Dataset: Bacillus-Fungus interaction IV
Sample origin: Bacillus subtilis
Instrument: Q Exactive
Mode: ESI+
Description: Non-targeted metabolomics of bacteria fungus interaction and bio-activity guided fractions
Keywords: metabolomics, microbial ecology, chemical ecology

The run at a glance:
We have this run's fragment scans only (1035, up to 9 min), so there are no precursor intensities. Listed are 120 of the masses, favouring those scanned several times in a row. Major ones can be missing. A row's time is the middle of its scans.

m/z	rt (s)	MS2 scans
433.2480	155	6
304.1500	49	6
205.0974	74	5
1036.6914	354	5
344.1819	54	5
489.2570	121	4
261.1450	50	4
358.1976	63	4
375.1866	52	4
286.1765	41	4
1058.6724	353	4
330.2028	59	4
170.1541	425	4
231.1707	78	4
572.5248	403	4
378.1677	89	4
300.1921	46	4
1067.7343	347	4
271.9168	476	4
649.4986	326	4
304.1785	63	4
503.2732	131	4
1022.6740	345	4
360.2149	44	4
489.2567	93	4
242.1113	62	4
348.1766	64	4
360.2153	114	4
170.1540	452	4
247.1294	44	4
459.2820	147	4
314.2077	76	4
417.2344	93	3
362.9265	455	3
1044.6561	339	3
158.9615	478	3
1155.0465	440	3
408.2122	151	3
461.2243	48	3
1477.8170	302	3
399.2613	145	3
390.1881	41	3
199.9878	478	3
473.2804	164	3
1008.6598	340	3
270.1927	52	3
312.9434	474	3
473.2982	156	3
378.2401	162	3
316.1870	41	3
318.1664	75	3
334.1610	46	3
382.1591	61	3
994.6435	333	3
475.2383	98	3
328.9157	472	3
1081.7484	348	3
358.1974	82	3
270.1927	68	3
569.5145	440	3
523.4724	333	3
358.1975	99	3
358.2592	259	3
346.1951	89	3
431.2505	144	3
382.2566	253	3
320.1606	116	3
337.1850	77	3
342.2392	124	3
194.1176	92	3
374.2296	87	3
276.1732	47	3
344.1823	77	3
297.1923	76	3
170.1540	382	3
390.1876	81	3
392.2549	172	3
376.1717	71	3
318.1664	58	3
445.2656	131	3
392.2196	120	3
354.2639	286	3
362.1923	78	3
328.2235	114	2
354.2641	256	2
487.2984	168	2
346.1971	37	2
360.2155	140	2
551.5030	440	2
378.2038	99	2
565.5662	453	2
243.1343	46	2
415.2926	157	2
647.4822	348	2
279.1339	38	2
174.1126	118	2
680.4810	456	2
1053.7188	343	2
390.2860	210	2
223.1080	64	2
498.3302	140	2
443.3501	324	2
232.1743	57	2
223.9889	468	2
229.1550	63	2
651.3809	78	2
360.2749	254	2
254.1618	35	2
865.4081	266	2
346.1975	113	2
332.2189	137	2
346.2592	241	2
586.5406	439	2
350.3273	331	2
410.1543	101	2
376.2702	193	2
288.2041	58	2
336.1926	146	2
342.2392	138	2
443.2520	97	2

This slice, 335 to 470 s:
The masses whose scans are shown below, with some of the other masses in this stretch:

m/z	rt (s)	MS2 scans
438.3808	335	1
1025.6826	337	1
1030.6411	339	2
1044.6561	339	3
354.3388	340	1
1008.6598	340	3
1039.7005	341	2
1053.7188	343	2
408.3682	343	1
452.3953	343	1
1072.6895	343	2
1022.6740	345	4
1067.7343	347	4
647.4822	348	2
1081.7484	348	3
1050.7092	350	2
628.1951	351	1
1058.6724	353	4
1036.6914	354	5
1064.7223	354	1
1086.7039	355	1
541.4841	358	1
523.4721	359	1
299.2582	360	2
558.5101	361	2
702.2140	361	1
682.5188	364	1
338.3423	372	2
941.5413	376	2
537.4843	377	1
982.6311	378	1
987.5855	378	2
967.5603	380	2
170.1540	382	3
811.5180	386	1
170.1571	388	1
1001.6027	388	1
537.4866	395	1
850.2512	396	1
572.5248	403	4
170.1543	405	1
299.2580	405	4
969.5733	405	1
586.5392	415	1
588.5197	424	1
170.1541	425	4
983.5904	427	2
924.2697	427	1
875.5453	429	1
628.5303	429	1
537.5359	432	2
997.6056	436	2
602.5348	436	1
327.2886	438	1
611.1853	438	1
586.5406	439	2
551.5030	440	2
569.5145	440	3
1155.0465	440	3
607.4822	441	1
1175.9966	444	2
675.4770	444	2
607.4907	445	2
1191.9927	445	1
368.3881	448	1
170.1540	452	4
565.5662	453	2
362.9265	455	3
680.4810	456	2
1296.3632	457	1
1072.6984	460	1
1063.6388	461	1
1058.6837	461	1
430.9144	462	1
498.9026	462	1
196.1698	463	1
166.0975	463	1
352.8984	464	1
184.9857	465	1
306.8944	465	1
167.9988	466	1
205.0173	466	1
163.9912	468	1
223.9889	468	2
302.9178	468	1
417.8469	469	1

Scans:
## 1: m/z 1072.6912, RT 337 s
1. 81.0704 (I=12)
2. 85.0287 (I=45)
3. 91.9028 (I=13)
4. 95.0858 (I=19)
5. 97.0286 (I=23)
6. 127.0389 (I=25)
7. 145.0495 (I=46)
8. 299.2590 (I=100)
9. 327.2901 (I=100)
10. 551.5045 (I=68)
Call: [M+Na]+ of C54H95N7O13; a weak lead is CCC(C)CCCCCCCCCC1CC(=O)NC(CC(=O)O)C(=O)NC(CC(C)C)C(=O)NC(CC(C)C)C(=O)NC(C(C)C)C(=O)NC(CCC(=O)O)C(=O)NC(CC(C)C)C(=O)NC(CC(C)C)C(=O)O1 or something close to it. A better scan would help confirm this. Estimated probability 0.51.

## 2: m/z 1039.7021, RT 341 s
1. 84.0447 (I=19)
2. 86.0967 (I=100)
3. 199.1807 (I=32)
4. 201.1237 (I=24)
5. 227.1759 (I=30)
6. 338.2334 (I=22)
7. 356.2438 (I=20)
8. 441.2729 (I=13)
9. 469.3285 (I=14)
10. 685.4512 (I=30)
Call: Assigned ions: 227.1759 C12H23N2O2+, 201.1237 C9H17N2O3+, 199.1807 C11H23N2O+, 86.0967 C5H12N+, 84.0447 C4H6NO+. [M+NH4]+ of C52H91N7O13: Surfactin B, CC(C)CCCCCCCCC1CC(=O)NC(CCC(=O)O)C(=O)NC(CC(C)C)C(=O)NC(CC(C)C)C(=O)NC(C(C)C)C(=O)NC(CC(=O)O)C(=O)NC(CC(C)C)C(=O)NC(CC(C)C)C(=O)O1, or an isomer much like it. Estimated probability 0.98. Class: Peptidomimetics.
Possible structures for C52H91N7O13 [M+NH4]+ (probability): Surfactin B, CC(C)CCCCCCCCC1CC(=O)NC(CCC(=O)O)C(=O)NC(CC(C)C)C(=O)NC(CC(C)C)C(=O)NC(C(C)C)C(=O)NC(CC(=O)O)C(=O)NC(CC(C)C)C(=O)NC(CC(C)C)C(=O)O1 (17%); Surfactin, CCCCCCCCCCCC1CC(=O)NC(CCC(=O)O)C(=O)NC(CC(C)C)C(=O)NC(CC(C)C)C(=O)NC(C(C)C)C(=O)NC(CC(=O)O)C(=O)NC(CC(C)C)C(=O)NC(CC(C)C)C(=O)O1 (9%); CCC(C)C1NC(=O)C(CC(C)C)NC(=O)C(CC(=O)O)NC(=O)C(C(C)C)NC(=O)C(CC(C)C)NC(=O)C(CC(C)C)NC(=O)C(CCC(=O)O)NC(=O)CC(CCCCCCCCC(C)C)OC1=O (6%); CCC(C)CCCCCCCC1CC(=O)NC(CCC(=O)O)C(=O)NC(CC(C)C)C(=O)NC(CC(C)C)C(=O)NC(C(C)C)C(=O)NC(CC(=O)O)C(=O)NC(CC(C)C)C(=O)NC(CC(C)C)C(=O)O1 (4%); other (64%)

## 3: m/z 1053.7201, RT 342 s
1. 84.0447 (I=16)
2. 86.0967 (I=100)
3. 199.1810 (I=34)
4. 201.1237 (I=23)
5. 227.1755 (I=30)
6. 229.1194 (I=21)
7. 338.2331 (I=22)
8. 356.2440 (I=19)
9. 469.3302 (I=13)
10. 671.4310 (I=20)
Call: [M+NH4]+ of C53H93N7O13; a weak lead is CCCCCCCCCCCCCC1CC(=O)NC(CCC(=O)O)C(=O)NC(C(C)C)C(=O)NC(CC(C)C)C(=O)NC(C(C)C)C(=O)NC(CC(=O)O)C(=O)NC(CC(C)C)C(=O)NC(CC(C)C)C(=O)O1 or something close to it. Estimated probability 0.52. Class: Peptidomimetics.

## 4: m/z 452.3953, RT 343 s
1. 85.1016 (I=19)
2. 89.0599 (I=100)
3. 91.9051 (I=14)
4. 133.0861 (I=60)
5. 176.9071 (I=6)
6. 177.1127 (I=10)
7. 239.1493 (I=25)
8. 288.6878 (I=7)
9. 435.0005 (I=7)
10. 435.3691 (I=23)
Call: Mass differences fit NH3 to 435.3691. Likely CCCCCCCCCCCCCCOCCOCCOCCOCCOCCO or a close isomer (C24H50O6, [M+NH4]+). Estimated probability 0.72.

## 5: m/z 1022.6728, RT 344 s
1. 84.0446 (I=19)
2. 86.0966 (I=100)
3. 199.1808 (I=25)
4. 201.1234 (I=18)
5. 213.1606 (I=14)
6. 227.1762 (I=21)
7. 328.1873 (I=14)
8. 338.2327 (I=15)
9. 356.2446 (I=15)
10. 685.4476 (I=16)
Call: Comes out with scan 2, and together they fit one molecule, C52H91N7O13, as [M+NH4]+ there and [M+H]+ here. So this ion is probably C52H92N7O13+.

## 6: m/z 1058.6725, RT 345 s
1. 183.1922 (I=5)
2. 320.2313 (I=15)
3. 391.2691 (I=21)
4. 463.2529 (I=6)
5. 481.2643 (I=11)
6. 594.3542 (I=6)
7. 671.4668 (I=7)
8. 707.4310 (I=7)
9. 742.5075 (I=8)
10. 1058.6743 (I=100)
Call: C53H93N7NaO13+; most likely C53H93N7O13 as [M+Na]+. No structure assigned. Estimated probability 0.93.
Possible structures for C53H93N7O13 [M+Na]+ (probability): Surfactin C, CC(C)CCCCCCCCCC1CC(O)=NC(CCC(=O)O)C(O)=NC(CC(C)C)C(O)=NC(CC(C)C)C(O)=NC(C(C)C)C(O)=NC(CC(=O)O)C(O)=NC(CC(C)C)C(O)=NC(CC(C)C)C(=O)O1 (18%); CC(C)CCCCCCCCCCC1OC(=O)C(CC(C)C)NC(=O)C(CC(C)C)NC(=O)C(CC(=O)O)NC(=O)C(C(C)C)NC(=O)C(CC(C)C)NC(=O)C(CC(C)C)NC(=O)C(CCC(=O)O)NC1=O (10%); CCCCCCCCCCCCC1CC(=O)NC(CCC(=O)O)C(=O)NC(CC(C)C)C(=O)NC(CC(C)C)C(=O)NC(C(C)C)C(=O)NC(CC(=O)O)C(=O)NC(CC(C)C)C(=O)NC(CC(C)C)C(=O)O1 (7%); CCC(C)CCCCCCCCC1CC(O)=NC(CCC(=O)O)C(O)=NC(CC(C)C)C(O)=NC(CC(C)C)C(O)=NC(C(C)C)C(O)=NC(CC(=O)O)C(O)=NC(CC(C)C)C(O)=NC(CC(C)C)C(=O)O1 (6%); CCC(C)CCCCCCCCC1CC(=O)NC(CCC(=O)O)C(=O)NC(CC(C)C)C(=O)NC(CC(C)C)C(=O)NC(C(C)C)C(=O)NC(CC(=O)O)C(=O)NC(CC(C)C)C(=O)NC(C(C)CC)C(=O)O1 (5%); other (54%)

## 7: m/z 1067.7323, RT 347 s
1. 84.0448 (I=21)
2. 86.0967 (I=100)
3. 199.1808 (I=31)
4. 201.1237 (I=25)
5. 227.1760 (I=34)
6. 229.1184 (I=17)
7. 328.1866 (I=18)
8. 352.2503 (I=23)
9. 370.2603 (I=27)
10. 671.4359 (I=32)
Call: Appears at about the same time as scan 1, and together they fit one molecule, C54H95N7O13, as [M+Na]+ there and [M+NH4]+ here. So this ion is probably C54H99N8O13+.
Possible structures for C54H95N7O13 [M+NH4]+ (probability): Surfactin D, CC(C)CCCCCCCCCCC1CC(=O)NC(CCC(=O)O)C(=O)NC(CC(C)C)C(=O)NC(CC(C)C)C(=O)NC(C(C)C)C(=O)NC(CC(=O)O)C(=O)NC(CC(C)C)C(=O)NC(CC(C)C)C(=O)O1 (10%); other (90%)

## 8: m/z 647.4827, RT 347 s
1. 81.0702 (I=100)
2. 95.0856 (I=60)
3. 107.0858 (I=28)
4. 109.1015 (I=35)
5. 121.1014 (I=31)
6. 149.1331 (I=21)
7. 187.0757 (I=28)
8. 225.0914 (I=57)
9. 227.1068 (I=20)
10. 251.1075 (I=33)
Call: Tentative composition C46H63O2+. Estimated probability 0.58.

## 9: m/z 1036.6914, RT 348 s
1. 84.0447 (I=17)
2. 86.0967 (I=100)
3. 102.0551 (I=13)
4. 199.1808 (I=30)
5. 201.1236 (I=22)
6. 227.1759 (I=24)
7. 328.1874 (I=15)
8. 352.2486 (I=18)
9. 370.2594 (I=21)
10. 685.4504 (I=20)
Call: Elutes with scan 6, and the two masses fit one molecule, C53H93N7O13, as [M+Na]+ there and [M+H]+ here. So this ion is probably C53H94N7O13+.

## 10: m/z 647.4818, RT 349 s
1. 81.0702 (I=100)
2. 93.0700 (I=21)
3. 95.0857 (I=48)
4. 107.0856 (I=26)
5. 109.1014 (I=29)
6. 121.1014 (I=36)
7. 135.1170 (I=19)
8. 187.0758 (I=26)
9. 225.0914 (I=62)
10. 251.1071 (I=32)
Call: Tentative composition C46H63O2+. Estimated probability 0.58.

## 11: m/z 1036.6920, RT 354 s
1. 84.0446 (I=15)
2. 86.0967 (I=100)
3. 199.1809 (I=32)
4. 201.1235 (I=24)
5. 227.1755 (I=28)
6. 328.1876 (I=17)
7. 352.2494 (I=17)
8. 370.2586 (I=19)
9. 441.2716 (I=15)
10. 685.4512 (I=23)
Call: Elutes with scan 6, and the two masses fit one molecule, C53H93N7O13, as [M+Na]+ there and [M+H]+ here. That would make the ion C53H94N7O13+.

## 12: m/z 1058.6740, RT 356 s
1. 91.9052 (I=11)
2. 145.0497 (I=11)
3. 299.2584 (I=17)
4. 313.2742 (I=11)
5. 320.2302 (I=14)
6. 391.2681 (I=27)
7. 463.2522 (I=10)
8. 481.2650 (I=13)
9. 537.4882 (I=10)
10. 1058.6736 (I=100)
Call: [M+Na]+ of C53H93N7O13; a weak lead is CC(C)CCCCCCCCCCC1OC(=O)C(CC(C)C)NC(=O)C(CC(C)C)NC(=O)C(CC(=O)O)NC(=O)C(C(C)C)NC(=O)C(CC(C)C)NC(=O)C(CC(C)C)NC(=O)C(CCC(=O)O)NC1=O or something close to it. Estimated probability 0.52.

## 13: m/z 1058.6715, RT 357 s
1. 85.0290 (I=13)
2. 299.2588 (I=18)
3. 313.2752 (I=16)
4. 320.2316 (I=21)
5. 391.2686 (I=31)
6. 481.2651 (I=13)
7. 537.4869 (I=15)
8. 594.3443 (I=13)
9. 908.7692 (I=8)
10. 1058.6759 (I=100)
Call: Peaks explained: 320.2316 C16H31N3NaO2+, 313.2752 C19H37O3+, 299.2588 C18H35O3+, 85.0290 C4H5O2+. [M+Na]+ of C53H93N7O13; a weak lead is CC(C)CCCCCCCCCCC1OC(=O)C(CC(C)C)NC(=O)C(CC(C)C)NC(=O)C(CC(=O)O)NC(=O)C(C(C)C)NC(=O)C(CC(C)C)NC(=O)C(CC(C)C)NC(=O)C(CCC(=O)O)NC1=O or something close to it. Estimated probability 0.50.
Possible structures for C53H93N7O13 [M+Na]+ (probability): CC(C)CCCCCCCCCCC1OC(=O)C(CC(C)C)NC(=O)C(CC(C)C)NC(=O)C(CC(=O)O)NC(=O)C(C(C)C)NC(=O)C(CC(C)C)NC(=O)C(CC(C)C)NC(=O)C(CCC(=O)O)NC1=O (13%); Surfactin C, CC(C)CCCCCCCCCC1CC(O)=NC(CCC(=O)O)C(O)=NC(CC(C)C)C(O)=NC(CC(C)C)C(O)=NC(C(C)C)C(O)=NC(CC(=O)O)C(O)=NC(CC(C)C)C(O)=NC(CC(C)C)C(=O)O1 (6%); CCCCCCCCCCCCC1CC(=O)NC(CCC(=O)O)C(=O)NC(CC(C)C)C(=O)NC(CC(C)C)C(=O)NC(C(C)C)C(=O)NC(CC(=O)O)C(=O)NC(CC(C)C)C(=O)NC(CC(C)C)C(=O)O1 (3%); other (78%)

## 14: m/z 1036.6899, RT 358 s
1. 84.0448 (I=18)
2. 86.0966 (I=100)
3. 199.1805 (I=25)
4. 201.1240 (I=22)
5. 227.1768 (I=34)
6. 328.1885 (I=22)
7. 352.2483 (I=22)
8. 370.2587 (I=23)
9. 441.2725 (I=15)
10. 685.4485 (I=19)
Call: Elutes with scan 12, and together they fit one molecule, C53H93N7O13, as [M+Na]+ there and [M+H]+ here. That would make the ion C53H94N7O13+.

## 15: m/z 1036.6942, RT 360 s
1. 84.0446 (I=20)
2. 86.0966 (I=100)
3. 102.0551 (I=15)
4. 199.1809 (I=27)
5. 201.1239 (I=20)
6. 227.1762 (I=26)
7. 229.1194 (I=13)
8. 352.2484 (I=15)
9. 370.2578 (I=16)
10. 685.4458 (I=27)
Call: Elutes with scan 12, and together they fit one molecule, C53H93N7O13, as [M+Na]+ there and [M+H]+ here. That would make the ion C53H94N7O13+.

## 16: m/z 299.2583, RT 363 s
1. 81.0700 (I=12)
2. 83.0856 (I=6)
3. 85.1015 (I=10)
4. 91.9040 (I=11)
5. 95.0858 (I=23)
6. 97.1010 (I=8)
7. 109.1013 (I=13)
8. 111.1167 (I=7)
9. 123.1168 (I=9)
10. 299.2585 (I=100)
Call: Fragment formulas: 109.1013 C8H13+, 95.0858 C7H11+, 81.0700 C6H9+. A weak lead: MG 15:0, C18H36O4, [M+H-H2O]+. Estimated probability 0.61.

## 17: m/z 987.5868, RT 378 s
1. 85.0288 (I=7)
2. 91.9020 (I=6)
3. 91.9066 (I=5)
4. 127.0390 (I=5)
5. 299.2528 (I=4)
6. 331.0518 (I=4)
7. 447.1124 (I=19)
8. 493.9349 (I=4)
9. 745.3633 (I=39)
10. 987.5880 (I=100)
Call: Fragments with one fitting formula: 127.0390 C6H7O3+, 85.0288 C4H5O2+.

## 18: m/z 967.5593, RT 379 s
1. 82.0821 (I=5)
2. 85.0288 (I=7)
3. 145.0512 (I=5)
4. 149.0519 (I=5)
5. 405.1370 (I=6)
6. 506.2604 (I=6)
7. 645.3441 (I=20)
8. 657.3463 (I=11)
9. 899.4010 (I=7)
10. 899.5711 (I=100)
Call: Fragments with one fitting formula: 145.0512 C7H5N4+, 85.0288 C4H5O2+.

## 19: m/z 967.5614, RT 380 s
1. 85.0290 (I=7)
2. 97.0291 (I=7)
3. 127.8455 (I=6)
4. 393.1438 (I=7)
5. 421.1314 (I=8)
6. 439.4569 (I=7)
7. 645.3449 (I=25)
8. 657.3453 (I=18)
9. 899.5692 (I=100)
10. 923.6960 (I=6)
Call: Fragments with one fitting formula: 97.0291 C5H5O2+, 85.0290 C4H5O2+.

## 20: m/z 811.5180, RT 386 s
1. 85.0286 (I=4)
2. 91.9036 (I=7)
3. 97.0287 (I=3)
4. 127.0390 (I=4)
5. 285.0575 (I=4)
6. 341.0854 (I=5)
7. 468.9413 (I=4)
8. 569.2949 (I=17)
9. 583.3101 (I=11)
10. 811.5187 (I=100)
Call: Fragments with one fitting formula: 127.0390 C6H7O3+, 97.0287 C5H5O2+, 85.0286 C4H5O2+.

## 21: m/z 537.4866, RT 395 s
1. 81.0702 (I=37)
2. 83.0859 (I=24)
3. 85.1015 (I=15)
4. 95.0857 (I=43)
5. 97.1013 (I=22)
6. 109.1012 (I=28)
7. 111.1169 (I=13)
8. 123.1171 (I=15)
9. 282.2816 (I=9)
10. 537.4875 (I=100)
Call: Ranked ion formulas (unconfirmed): C34H65O4+, score 0.51; C32H66NaO4+, score 0.09. Under C34H65O4+: fragment formulas: 95.0857 C7H11+, 81.0702 C6H9+.

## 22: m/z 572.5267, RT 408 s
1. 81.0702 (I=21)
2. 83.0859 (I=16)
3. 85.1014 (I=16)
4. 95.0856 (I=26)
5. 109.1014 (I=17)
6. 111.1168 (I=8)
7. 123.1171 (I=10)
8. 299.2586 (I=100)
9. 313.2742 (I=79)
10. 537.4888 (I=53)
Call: Assigned ions: 313.2742 C19H37O3+, 299.2586 C18H35O3+. diacylglycerol; DG 15:0_16:0; C34H66O5; [M+NH4]+. Branching and the place of the chain on the backbone are not determined.

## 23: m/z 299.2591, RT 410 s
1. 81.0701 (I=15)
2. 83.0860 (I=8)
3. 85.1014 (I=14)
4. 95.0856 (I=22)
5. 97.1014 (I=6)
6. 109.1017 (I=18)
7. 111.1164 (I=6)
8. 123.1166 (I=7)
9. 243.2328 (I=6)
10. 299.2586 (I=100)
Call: A weak lead: MG 15:0, C18H36O4, [M+H-H2O]+. Estimated probability 0.62.

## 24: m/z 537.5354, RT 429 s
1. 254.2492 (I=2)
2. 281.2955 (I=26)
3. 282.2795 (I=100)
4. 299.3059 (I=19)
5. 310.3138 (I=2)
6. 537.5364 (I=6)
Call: Fragment formulas: 299.3059 C18H39N2O+, 282.2795 C18H36NO+, 281.2955 C18H37N2+. Likely N-[2-(hexadecanoylamino)ethyl]hexadecanamide, CCCCCCCCCCCCCCCC(=O)NCCNC(=O)CCCCCCCCCCCCCCC or a close isomer (C34H68N2O2, [M+H]+). Estimated probability 0.73.

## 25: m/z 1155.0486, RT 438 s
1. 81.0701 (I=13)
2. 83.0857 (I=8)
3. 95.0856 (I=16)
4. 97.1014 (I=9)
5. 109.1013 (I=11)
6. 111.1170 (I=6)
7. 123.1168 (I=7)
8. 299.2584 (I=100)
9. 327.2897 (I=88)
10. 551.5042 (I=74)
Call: Tentative composition C70H140NO10+.

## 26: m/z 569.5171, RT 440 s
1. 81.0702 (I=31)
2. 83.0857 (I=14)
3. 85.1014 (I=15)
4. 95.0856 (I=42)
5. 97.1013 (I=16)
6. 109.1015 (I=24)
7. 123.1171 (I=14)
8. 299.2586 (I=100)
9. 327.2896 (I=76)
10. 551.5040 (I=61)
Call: Tentative composition C35H69O5+.

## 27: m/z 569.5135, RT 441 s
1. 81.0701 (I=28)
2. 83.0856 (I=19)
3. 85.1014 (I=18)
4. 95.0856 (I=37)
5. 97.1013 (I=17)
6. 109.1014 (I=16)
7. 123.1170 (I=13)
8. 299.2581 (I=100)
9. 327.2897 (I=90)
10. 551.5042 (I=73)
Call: Mass differences fit H2O to 551.5042. Assigned ions: 551.5042 C35H67O4+, 327.2897 C20H39O3+, 299.2581 C18H35O3+, 95.0856 C7H11+, 83.0856 C6H11+, 81.0701 C6H9+. Tentative composition C35H69O5+.

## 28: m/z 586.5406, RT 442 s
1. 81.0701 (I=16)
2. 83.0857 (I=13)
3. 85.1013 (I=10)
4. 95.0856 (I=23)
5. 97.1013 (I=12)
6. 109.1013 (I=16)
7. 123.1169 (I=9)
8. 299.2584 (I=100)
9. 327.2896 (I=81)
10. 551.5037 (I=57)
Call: diacylglycerol; DG 15:0_17:0; C35H68O5; [M+NH4]+. Branching and the place of the chain on the backbone are not determined.

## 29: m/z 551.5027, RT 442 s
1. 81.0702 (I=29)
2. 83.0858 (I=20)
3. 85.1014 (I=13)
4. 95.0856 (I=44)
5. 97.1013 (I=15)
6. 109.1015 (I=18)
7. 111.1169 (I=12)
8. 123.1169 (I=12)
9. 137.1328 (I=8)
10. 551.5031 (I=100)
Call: Comes out with scan 28, and together they fit one molecule, C35H68O5, as [M+NH4]+ there and [M+H-H2O]+ here. The ion is then C35H67O4+.

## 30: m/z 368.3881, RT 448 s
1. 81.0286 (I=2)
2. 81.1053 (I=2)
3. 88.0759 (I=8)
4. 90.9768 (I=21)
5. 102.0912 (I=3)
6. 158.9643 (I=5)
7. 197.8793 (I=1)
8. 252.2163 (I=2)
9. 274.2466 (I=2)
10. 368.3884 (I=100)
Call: Fragments: 102.0912 C5H12NO+, 88.0759 C4H10NO+. Tentative composition C24H50NO+.

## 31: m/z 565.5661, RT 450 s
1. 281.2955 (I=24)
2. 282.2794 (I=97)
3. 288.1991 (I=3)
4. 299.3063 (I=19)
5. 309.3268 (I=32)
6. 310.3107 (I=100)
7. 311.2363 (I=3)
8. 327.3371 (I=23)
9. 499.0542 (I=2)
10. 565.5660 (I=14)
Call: Fragment formulas: 310.3107 C20H40NO+, 282.2794 C18H36NO+. [M+H]+ of C36H72N2O2; a weak lead is N-[2-(hexadecanoylamino)ethyl]octadecanamide, CCCCCCCCCCCCCCCCCC(=O)NCCNC(=O)CCCCCCCCCCCCCCC or something close to it. Estimated probability 0.64. Class: Fatty Acyls.

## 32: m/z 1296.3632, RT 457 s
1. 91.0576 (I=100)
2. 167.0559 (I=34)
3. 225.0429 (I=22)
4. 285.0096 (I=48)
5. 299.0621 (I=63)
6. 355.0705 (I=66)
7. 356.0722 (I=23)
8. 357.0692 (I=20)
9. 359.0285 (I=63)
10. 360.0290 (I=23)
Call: Likely siloxane background ion. Estimated probability 0.95.

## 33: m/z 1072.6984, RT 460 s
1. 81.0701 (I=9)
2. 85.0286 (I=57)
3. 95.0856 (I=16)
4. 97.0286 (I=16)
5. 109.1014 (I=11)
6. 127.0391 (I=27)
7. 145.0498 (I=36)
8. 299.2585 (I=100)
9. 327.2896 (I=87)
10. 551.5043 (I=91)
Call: Fragments with one fitting formula: 145.0498 C6H9O4+, 127.0391 C6H7O3+, 97.0286 C5H5O2+, 95.0856 C7H11+, 85.0286 C4H5O2+.

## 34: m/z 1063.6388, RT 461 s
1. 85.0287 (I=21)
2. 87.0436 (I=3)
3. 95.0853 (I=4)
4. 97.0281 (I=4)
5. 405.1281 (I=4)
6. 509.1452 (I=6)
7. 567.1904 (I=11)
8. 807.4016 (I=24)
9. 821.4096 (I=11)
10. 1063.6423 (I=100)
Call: Fragments with one fitting formula: 95.0853 C7H11+, 87.0436 C4H7O2+, 85.0287 C4H5O2+.

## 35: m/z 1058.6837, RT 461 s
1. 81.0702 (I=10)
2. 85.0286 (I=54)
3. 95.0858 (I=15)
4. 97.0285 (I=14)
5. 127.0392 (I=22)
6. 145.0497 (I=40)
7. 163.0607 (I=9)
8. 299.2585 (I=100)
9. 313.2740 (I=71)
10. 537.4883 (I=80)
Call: Fragments with one fitting formula: 127.0392 C6H7O3+, 97.0285 C5H5O2+, 95.0858 C7H11+, 85.0286 C4H5O2+, 81.0702 C6H9+.

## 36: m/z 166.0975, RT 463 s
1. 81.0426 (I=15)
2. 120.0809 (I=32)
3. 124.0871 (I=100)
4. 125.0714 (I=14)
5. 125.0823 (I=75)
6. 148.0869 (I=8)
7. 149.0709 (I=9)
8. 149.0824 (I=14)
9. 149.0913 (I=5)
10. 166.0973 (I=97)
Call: Mass differences fit C2H2O to 124.0871. C8H12N3O+; most likely C8H11N3O as [M+H]+. No structure assigned.

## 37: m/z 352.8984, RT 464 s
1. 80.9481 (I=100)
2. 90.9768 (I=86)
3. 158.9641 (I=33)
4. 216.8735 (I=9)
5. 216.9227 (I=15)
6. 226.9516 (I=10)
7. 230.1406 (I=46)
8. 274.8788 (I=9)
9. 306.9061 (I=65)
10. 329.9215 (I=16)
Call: Likely inorganic or metal-containing ion. Estimated probability 0.80.

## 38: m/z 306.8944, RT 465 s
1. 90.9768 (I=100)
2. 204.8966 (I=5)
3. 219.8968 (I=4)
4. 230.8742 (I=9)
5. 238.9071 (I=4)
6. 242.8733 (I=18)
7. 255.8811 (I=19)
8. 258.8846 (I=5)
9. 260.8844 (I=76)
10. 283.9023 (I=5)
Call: Likely inorganic or metal-containing ion. Estimated probability 0.80.

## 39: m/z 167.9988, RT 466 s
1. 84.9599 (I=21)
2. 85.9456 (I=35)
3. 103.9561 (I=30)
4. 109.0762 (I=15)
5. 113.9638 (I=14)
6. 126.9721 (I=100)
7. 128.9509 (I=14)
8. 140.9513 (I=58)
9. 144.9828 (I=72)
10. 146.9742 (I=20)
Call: Likely inorganic or metal-containing ion. Estimated probability 0.80.

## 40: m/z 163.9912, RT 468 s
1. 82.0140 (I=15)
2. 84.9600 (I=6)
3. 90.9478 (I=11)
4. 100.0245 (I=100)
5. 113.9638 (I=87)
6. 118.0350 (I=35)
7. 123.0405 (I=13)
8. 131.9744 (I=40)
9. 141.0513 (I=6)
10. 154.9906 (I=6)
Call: Probably not a sample metabolite as such: iron adduct ion, FeC5H6N3+. Estimated probability 0.90.

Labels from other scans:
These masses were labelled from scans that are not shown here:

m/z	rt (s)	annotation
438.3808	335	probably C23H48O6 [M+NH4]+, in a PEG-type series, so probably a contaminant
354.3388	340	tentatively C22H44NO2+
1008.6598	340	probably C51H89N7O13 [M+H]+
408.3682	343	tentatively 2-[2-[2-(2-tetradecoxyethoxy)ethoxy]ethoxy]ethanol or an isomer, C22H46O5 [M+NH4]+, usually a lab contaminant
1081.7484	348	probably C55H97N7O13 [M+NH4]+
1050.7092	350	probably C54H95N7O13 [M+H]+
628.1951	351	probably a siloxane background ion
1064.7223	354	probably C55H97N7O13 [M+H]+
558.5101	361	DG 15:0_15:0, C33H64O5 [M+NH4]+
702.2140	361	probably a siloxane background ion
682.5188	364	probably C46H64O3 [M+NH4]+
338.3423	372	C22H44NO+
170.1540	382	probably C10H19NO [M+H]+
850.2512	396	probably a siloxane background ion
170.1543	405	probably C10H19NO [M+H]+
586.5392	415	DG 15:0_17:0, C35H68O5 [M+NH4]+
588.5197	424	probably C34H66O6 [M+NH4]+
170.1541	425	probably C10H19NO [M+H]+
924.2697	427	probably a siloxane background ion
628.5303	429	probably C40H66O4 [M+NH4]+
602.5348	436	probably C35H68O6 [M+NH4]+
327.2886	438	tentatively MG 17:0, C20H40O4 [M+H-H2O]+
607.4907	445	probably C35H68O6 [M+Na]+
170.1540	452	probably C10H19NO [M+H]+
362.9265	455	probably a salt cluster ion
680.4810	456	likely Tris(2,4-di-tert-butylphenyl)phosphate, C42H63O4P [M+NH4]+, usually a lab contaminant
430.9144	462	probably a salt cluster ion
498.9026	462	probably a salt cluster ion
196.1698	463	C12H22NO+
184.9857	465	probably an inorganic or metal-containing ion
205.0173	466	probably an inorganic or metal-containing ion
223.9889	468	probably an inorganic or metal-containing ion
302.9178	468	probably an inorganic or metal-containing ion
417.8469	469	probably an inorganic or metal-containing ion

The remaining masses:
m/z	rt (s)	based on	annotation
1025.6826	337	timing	probably [M+NH4]+ of the molecule that gives 1008.6598 (C51H89N7O13)
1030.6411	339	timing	probably [M+Na]+ of the molecule that gives 1008.6598 (C51H89N7O13)
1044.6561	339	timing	probably [M+Na]+ of the molecule that gives 1039.7005 (Surfactin B or an isomer)
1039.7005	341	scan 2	Surfactin B or an isomer, C52H91N7O13 [M+NH4]+
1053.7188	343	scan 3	tentatively CCCCCCCCCCCCCC1CC(=O)NC(CCC(=O)O)C(=O)NC(C(C)C)C(=O)NC(CC(C)C)C(=O)NC(C(C)C)C(=O)NC(CC(=O)O)C(=O)NC(CC(C)C)C(=O)NC(CC(C)C)C(=O)O1 or an isomer, C53H93N7O13 [M+NH4]+
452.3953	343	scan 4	likely CCCCCCCCCCCCCCOCCOCCOCCOCCOCCO or an isomer, C24H50O6 [M+NH4]+, usually a lab contaminant
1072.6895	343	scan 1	tentatively CCC(C)CCCCCCCCCC1CC(=O)NC(CC(=O)O)C(=O)NC(CC(C)C)C(=O)NC(CC(C)C)C(=O)NC(C(C)C)C(=O)NC(CCC(=O)O)C(=O)NC(CC(C)C)C(=O)NC(CC(C)C)C(=O)O1 or an isomer, C54H95N7O13 [M+Na]+
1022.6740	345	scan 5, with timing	probably [M+H]+ of the molecule that gives 1039.7005 (Surfactin B or an isomer)
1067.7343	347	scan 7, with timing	probably [M+NH4]+ of the molecule that gives 1072.6895 (C54H95N7O13)
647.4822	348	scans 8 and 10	tentatively C46H63O2+
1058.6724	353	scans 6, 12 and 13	tentatively CC(C)CCCCCCCCCCC1OC(=O)C(CC(C)C)NC(=O)C(CC(C)C)NC(=O)C(CC(=O)O)NC(=O)C(C(C)C)NC(=O)C(CC(C)C)NC(=O)C(CC(C)C)NC(=O)C(CCC(=O)O)NC1=O or an isomer, C53H93N7O13 [M+Na]+
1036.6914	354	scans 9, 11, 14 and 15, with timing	probably [M+H]+ of the molecule that gives 1058.6724 (C53H93N7O13)
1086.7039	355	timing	probably [M+Na]+ of the molecule that gives 1064.7223 (C55H97N7O13)
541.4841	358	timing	probably [M+H]+ of the molecule that gives 558.5101 (DG 15:0_15:0)
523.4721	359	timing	probably [M+H-H2O]+ of the molecule that gives 558.5101 (DG 15:0_15:0)
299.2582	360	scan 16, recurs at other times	tentatively MG 15:0, C18H36O4 [M+H-H2O]+ (perhaps background, or a peak's tail)
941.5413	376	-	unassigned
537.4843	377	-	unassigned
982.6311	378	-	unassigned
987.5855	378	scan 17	unassigned
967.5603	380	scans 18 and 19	unassigned
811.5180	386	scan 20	unassigned
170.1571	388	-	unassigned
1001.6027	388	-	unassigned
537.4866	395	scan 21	unassigned
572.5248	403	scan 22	DG 15:0_16:0, C34H66O5 [M+NH4]+
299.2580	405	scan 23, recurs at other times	tentatively MG 15:0, C18H36O4 [M+H-H2O]+ (perhaps background, or a peak's tail)
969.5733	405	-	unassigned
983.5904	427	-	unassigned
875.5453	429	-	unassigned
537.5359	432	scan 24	likely N-[2-(hexadecanoylamino)ethyl]hexadecanamide or an isomer, C34H68N2O2 [M+H]+, usually a lab contaminant
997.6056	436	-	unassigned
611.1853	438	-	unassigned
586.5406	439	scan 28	DG 15:0_17:0, C35H68O5 [M+NH4]+
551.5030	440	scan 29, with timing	probably [M+H-H2O]+ of the molecule that gives 586.5406 (DG 15:0_17:0)
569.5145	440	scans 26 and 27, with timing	probably [M+H]+ of the molecule that gives 586.5406 (DG 15:0_17:0)
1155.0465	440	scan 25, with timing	probably [2M+NH4]+ of the molecule that gives 586.5406 (DG 15:0_17:0)
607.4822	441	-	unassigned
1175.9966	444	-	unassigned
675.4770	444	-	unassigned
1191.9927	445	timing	probably [2M+Na]+ of the molecule that gives 607.4907 (C35H68O6)
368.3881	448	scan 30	tentatively C24H50NO+
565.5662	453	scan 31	tentatively N-[2-(hexadecanoylamino)ethyl]octadecanamide or an isomer, C36H72N2O2 [M+H]+, usually a lab contaminant
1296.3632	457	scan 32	probably a siloxane background ion
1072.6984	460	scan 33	unassigned
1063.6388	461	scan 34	unassigned
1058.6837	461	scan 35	unassigned
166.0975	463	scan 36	probably C8H11N3O [M+H]+
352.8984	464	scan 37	probably an inorganic or metal-containing ion
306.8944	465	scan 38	probably an inorganic or metal-containing ion
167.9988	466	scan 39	probably an inorganic or metal-containing ion
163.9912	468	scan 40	probably an iron adduct ion

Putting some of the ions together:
- At 340 s, 3 masses probably come from one molecule, C51H89N7O13: 1008.6598 [M+H]+, 1030.6411 [M+Na]+ and 1025.6826 [M+NH4]+.
- At 341 s, 3 masses probably come from one molecule, Surfactin B or an isomer (C52H91N7O13): 1039.7005 [M+NH4]+, 1022.6740 [M+H]+ and 1044.6561 [M+Na]+.
- At 343 s, 2 masses probably come from one molecule, tentatively CCC(C)CCCCCCCCCC1CC(=O)NC(CC(=O)O)C(=O)NC(CC(C)C)C(=O)NC(CC(C)C)C(=O)NC(C(C)C)C(=O)NC(CCC(=O)O)C(=O)NC(CC(C)C)C(=O)NC(CC(C)C)C(=O)O1 or an isomer (C54H95N7O13): 1072.6895 [M+Na]+ and 1067.7343 [M+NH4]+.
- At 353 s, 2 masses probably come from one molecule, tentatively CC(C)CCCCCCCCCCC1OC(=O)C(CC(C)C)NC(=O)C(CC(C)C)NC(=O)C(CC(=O)O)NC(=O)C(C(C)C)NC(=O)C(CC(C)C)NC(=O)C(CC(C)C)NC(=O)C(CCC(=O)O)NC1=O or an isomer (C53H93N7O13): 1058.6724 [M+Na]+ and 1036.6914 [M+H]+.
- At 354 s, 2 masses probably come from one molecule, C55H97N7O13: 1064.7223 [M+H]+ and 1086.7039 [M+Na]+.
- At 361 s, 3 masses probably come from one molecule, DG 15:0_15:0 (C33H64O5): 558.5101 [M+NH4]+, 541.4841 [M+H]+ and 523.4721 [M+H-H2O]+.
- At 439 s, 4 masses probably come from one molecule, DG 15:0_17:0 (C35H68O5): 586.5406 [M+NH4]+, 569.5145 [M+H]+, 551.5030 [M+H-H2O]+ and 1155.0465 [2M+NH4]+.
- At 445 s, 2 masses probably come from one molecule, C35H68O6: 607.4907 [M+Na]+ and 1191.9927 [2M+Na]+.